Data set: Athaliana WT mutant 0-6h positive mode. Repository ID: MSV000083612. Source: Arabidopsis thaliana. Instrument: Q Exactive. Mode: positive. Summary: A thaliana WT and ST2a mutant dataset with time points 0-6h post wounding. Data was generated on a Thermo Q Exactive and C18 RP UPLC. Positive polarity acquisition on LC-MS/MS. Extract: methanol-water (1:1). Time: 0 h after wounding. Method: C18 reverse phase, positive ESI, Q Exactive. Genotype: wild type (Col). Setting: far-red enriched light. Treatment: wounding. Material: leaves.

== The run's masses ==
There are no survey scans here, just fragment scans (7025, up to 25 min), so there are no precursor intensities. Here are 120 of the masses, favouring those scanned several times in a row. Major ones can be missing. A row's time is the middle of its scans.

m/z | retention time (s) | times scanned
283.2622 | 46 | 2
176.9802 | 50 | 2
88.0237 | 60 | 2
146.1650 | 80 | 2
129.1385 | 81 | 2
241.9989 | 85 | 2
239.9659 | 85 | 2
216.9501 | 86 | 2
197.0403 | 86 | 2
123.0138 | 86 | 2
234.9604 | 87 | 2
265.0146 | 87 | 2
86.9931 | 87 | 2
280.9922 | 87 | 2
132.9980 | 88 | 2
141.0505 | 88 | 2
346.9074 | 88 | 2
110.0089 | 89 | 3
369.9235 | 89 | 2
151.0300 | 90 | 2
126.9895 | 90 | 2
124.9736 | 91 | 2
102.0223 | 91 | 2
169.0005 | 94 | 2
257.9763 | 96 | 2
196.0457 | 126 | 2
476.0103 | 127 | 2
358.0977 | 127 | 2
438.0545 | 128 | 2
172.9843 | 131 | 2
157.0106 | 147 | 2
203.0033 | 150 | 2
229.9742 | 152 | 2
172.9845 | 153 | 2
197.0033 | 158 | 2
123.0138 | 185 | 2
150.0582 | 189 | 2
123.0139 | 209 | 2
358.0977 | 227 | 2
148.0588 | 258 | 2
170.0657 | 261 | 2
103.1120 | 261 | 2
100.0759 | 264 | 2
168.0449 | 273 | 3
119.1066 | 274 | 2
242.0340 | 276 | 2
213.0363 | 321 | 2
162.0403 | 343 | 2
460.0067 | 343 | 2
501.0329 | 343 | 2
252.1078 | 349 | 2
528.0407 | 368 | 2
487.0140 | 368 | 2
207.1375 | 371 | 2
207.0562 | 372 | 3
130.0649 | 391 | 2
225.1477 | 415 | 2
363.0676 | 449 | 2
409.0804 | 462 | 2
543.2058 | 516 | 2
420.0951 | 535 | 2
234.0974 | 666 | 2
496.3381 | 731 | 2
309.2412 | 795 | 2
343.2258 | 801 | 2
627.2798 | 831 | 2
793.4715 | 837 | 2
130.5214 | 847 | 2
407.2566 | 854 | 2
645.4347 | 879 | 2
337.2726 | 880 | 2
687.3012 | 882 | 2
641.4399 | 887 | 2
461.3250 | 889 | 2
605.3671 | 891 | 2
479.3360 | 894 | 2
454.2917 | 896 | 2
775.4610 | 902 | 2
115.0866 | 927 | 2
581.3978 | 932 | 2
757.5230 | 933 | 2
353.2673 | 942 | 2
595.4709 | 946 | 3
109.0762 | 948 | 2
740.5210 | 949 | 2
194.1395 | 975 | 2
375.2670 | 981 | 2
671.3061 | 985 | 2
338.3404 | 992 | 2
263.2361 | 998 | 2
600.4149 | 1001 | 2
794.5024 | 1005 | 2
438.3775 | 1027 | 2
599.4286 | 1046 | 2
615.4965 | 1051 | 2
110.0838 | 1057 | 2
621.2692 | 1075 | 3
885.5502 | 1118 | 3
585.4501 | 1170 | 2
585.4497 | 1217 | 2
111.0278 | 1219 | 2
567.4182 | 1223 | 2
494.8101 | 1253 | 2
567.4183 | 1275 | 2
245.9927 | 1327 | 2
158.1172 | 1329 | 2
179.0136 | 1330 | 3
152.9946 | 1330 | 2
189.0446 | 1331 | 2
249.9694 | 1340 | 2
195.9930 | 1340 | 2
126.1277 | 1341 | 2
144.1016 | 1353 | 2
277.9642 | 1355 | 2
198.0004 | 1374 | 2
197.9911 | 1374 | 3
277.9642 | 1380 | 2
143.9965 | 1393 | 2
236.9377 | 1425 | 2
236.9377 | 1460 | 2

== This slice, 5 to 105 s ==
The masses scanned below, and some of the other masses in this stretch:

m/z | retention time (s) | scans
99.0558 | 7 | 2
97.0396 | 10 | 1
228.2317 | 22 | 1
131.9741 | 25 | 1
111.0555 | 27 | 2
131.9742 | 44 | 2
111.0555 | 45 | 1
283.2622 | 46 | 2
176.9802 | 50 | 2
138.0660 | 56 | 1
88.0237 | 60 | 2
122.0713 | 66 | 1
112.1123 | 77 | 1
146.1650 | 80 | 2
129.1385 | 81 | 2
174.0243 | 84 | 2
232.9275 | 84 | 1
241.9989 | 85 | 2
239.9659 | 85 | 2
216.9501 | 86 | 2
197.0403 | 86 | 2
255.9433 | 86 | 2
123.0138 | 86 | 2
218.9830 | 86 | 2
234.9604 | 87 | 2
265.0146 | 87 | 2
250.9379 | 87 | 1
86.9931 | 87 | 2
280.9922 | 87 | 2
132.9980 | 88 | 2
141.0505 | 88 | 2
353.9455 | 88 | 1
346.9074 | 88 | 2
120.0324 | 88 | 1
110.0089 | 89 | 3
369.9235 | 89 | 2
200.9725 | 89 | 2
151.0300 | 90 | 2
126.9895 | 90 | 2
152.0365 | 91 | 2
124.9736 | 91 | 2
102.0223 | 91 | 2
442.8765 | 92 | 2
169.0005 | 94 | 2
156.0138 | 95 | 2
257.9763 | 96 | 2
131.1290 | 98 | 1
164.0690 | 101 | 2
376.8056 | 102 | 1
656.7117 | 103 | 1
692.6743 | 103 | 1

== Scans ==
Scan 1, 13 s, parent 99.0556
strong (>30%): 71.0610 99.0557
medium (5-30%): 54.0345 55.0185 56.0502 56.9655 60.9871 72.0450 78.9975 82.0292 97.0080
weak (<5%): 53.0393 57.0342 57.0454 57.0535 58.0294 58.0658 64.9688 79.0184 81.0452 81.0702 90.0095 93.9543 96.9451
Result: Ion formula probably C4H7N2O+. (p = 0.89).
Assigned peaks: 99.0557 precursor; 82.0292 C4H4NO+; 81.0452 C4H5N2+; 72.0450 C3H6NO+; 71.0610 C3H7N2+; 58.0294 C2H4NO+; 57.0454 C2H5N2+; 56.0502 C3H6N+; 55.0185 C3H3O+; 54.0345 C3H4N+

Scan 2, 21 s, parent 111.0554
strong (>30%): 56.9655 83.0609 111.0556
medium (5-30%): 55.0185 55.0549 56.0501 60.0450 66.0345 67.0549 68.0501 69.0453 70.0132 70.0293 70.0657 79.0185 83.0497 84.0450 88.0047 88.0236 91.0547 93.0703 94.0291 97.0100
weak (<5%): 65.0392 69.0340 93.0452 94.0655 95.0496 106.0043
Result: Ion formula C5H7N2O+; adduct and structure open. (p = 0.91).
Assigned peaks: 111.0556 precursor; 94.0291 C5H4NO+; 93.0452 C5H5N2+; 84.0450 C4H6NO+; 83.0609 C4H7N2+; 70.0293 C3H4NO+; 69.0453 C3H5N2+; 69.0340 C4H5O+; 68.0501 C4H6N+; 66.0345 C4H4N+; 56.0501 C3H6N+; 55.0549 C4H7+; 55.0185 C3H3O+

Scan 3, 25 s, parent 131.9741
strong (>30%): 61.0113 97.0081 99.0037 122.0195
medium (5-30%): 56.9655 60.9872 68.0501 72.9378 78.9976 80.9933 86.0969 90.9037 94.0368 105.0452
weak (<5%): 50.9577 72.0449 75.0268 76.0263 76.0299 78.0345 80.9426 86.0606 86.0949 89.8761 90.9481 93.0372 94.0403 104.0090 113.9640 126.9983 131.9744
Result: No confident match or formula.

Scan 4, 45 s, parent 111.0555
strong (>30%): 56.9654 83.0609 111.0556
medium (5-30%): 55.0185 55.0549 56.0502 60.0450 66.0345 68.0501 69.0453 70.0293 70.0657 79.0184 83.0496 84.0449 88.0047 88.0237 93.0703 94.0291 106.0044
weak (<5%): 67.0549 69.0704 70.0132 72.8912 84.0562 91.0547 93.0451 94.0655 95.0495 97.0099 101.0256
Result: Ion formula C5H7N2O+; adduct and structure open. (p = 0.96).
Assigned peaks: 111.0556 precursor; 94.0291 C5H4NO+; 93.0451 C5H5N2+; 84.0449 C4H6NO+; 83.0609 C4H7N2+; 70.0293 C3H4NO+; 69.0453 C3H5N2+; 68.0501 C4H6N+; 66.0345 C4H4N+; 56.0502 C3H6N+; 55.0549 C4H7+; 55.0185 C3H3O+

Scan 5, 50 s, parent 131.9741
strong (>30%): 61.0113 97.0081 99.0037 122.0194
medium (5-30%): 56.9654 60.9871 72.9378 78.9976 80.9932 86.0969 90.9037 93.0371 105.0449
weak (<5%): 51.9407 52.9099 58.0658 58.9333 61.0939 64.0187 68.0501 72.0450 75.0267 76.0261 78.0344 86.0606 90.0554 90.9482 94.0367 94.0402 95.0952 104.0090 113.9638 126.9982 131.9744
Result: Not annotated.

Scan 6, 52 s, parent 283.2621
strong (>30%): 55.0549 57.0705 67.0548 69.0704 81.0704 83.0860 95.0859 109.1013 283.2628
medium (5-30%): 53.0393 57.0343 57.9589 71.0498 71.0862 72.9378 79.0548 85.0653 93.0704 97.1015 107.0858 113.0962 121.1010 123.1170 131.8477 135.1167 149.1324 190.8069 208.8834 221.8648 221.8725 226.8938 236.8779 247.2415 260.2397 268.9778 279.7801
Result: Ion C18H35O2+, likely [M+H]+ of C18H34O2; structure open. (p = 0.78).
Assigned peaks: 283.2628 precursor; 149.1324 C11H17+; 135.1167 C10H15+; 123.1170 C9H15+; 121.1010 C9H13+; 113.0962 C7H13O+; 109.1013 C8H13+; 107.0858 C8H11+; 97.1015 C7H13+; 95.0859 C7H11+; 93.0704 C7H9+; 85.0653 C5H9O+; 83.0860 C6H11+; 81.0704 C6H9+; 79.0548 C6H7+; 71.0862 C5H11+; 71.0498 C4H7O+; 69.0704 C5H9+; 67.0548 C5H7+; 57.0705 C4H9+; 57.0343 C3H5O+; 55.0549 C4H7+; 53.0393 C4H5+

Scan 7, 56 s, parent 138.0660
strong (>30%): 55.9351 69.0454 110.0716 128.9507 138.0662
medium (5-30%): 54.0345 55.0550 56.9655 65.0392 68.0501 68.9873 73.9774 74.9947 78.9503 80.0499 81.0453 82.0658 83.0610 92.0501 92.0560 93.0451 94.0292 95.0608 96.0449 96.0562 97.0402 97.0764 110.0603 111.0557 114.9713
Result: Ion formula probably C6H8N3O+. This ion alone may not settle the call. (p = 0.69).
Assigned peaks: 138.0662 precursor; 111.0557 C5H7N2O+; 110.0716 C5H8N3+; 97.0402 C4H5N2O+; 96.0562 C4H6N3+; 96.0449 C5H6NO+; 95.0608 C5H7N2+; 94.0292 C5H4NO+; 93.0451 C5H5N2+; 83.0610 C4H7N2+; 82.0658 C5H8N+; 81.0453 C4H5N2+; 80.0499 C5H6N+; 69.0454 C3H5N2+; 68.0501 C4H6N+; 65.0392 C5H5+; 55.0550 C4H7+; 54.0345 C3H4N+

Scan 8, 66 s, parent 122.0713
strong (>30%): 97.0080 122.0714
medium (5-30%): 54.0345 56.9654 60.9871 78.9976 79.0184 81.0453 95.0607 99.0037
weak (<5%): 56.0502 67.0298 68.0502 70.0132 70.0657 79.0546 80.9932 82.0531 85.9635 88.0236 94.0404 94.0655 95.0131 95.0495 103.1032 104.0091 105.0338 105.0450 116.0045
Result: Ion formula probably C6H8N3+. This spectrum alone may not be enough to confirm it.

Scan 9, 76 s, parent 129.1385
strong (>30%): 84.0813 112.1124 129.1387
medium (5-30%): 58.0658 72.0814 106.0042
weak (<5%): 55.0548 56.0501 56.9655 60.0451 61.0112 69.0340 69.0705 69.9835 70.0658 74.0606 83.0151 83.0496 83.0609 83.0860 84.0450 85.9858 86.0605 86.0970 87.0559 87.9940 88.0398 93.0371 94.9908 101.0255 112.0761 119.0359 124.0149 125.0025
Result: Ion formula C7H17N2+; adduct and structure open. (p = 1.00). Likely class: Organonitrogen compounds.
Assigned peaks: 129.1387 precursor; 112.1124 C7H14N+; 84.0813 C5H10N+; 72.0814 C4H10N+; 58.0658 C3H8N+; 55.0548 C4H7+
Possible structures for C7H16N2 [M+H]+ (probability): 3-pyrrolidin-1-ylpropan-1-amine, NCCCN1CCCC1: 0.29; none of these: 0.71

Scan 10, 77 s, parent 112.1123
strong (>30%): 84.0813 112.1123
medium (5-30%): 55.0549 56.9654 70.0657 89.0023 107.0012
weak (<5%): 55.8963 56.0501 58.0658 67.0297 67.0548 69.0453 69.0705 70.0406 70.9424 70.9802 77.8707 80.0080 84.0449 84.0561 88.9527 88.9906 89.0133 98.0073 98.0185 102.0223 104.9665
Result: Ion formula C7H14N+; adduct and structure open. May be an in-source fragment. (p = 0.96).
Assigned peaks: 112.1123 precursor; 84.0813 C5H10N+; 70.0657 C4H8N+; 55.0549 C4H7+

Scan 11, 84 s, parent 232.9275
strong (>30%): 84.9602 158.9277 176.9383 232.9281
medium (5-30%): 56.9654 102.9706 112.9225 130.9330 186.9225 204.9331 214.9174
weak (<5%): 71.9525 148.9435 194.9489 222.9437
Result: Likely inorganic or metal-containing ion. (p = 0.80)

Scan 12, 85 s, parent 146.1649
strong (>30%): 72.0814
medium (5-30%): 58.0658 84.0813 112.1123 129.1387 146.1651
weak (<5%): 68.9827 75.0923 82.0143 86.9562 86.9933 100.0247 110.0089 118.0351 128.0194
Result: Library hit: spermidine; C7H19N3; [M+H]+; NCCCCNCCCN. Class: Organic nitrogen compounds / Organonitrogen compounds.
Assigned peaks: 146.1651 precursor; 129.1387 C7H17N2+; 75.0923 C3H11N2+; 72.0814 C4H10N+ from *CCCCN; 58.0658 C3H8N+

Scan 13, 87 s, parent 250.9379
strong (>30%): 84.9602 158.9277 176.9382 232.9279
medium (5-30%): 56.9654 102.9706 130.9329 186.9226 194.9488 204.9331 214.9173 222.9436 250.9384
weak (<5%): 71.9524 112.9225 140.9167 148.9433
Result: Likely inorganic or metal-containing ion. (p = 0.80)

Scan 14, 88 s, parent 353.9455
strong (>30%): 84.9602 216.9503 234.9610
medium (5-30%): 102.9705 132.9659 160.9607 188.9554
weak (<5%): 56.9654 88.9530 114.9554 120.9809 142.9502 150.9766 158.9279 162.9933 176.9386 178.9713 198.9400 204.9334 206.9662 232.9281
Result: Likely inorganic or metal-containing ion. (p = 0.80)

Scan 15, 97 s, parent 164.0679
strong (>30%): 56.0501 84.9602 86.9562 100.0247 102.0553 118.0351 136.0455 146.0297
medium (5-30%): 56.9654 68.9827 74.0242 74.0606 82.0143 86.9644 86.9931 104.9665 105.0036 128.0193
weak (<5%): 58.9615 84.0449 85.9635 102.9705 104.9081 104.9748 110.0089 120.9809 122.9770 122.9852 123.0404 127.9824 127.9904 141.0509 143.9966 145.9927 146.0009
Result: Low-mass fragments fit 102.0553 C4H8NO2+, 74.0606 C3H8NO+, 74.0242 C2H4NO2+, 56.0501 C3H6N+.

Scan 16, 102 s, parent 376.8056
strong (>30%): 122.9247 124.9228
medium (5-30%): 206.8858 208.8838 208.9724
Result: Likely inorganic or metal-containing ion. (p = 0.80)

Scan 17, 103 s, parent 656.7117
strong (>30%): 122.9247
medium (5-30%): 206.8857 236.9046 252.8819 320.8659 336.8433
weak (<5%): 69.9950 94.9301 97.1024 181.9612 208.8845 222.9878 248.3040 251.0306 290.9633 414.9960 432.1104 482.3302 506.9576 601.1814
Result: Likely inorganic or metal-containing ion. (p = 0.80)

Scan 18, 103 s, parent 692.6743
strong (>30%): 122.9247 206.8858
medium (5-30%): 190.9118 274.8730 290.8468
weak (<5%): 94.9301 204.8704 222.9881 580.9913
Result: Likely inorganic or metal-containing ion. (p = 0.80)

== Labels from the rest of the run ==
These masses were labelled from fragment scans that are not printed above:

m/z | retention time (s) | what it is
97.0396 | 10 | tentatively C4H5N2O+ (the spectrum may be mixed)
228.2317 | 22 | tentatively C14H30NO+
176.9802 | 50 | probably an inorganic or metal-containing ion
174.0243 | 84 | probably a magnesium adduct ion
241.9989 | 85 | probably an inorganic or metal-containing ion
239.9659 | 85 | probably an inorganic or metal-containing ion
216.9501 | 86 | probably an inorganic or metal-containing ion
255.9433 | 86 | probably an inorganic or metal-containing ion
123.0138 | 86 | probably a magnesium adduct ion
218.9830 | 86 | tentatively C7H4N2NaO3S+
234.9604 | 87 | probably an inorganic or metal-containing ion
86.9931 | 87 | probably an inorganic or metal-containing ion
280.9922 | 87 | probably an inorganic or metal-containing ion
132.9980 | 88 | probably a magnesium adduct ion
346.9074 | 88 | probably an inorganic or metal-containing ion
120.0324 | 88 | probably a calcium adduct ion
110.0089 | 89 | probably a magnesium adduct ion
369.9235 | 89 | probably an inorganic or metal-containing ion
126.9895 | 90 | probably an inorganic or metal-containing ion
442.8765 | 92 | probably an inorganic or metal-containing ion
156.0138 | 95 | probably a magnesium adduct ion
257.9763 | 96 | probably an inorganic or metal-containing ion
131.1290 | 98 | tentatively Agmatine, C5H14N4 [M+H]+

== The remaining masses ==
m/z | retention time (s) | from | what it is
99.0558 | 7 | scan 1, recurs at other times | tentatively C4H7N2O+ (perhaps background, or a peak's tail)
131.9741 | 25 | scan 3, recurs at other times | unknown (perhaps background, or a peak's tail)
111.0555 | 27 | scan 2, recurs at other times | C5H7N2O+ (perhaps background, or a peak's tail)
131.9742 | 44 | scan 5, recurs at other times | unknown (perhaps background, or a peak's tail)
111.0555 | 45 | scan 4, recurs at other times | C5H7N2O+ (perhaps background, or a peak's tail)
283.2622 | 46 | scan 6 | probably C18H34O2 [M+H]+
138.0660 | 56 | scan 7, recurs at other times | tentatively C6H8N3O+ (perhaps background, or a peak's tail)
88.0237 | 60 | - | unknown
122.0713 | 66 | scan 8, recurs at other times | tentatively C6H8N3+ (perhaps background, or a peak's tail)
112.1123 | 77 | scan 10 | C7H14N+
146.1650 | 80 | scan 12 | putatively spermidine, C7H19N3 [M+H]+
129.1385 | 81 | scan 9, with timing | probably [M+H-NH3]+ of the molecule that gives 146.1650 (putatively spermidine)
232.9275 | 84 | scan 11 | probably an inorganic or metal-containing ion
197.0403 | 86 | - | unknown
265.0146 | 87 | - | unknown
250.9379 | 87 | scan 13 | probably an inorganic or metal-containing ion
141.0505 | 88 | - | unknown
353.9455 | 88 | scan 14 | probably an inorganic or metal-containing ion
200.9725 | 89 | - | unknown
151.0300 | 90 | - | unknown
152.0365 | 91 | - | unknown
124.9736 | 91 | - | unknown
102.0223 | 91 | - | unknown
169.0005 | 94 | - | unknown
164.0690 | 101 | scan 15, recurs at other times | unknown (perhaps background, or a peak's tail)
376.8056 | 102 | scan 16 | probably an inorganic or metal-containing ion
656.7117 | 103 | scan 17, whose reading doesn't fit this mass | unknown
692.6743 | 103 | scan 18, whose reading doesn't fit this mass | unknown

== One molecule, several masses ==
- At 80 s, 2 masses probably come from one molecule, putatively spermidine (C7H19N3): 146.1650 [M+H]+ and 129.1385 [M+H-NH3]+.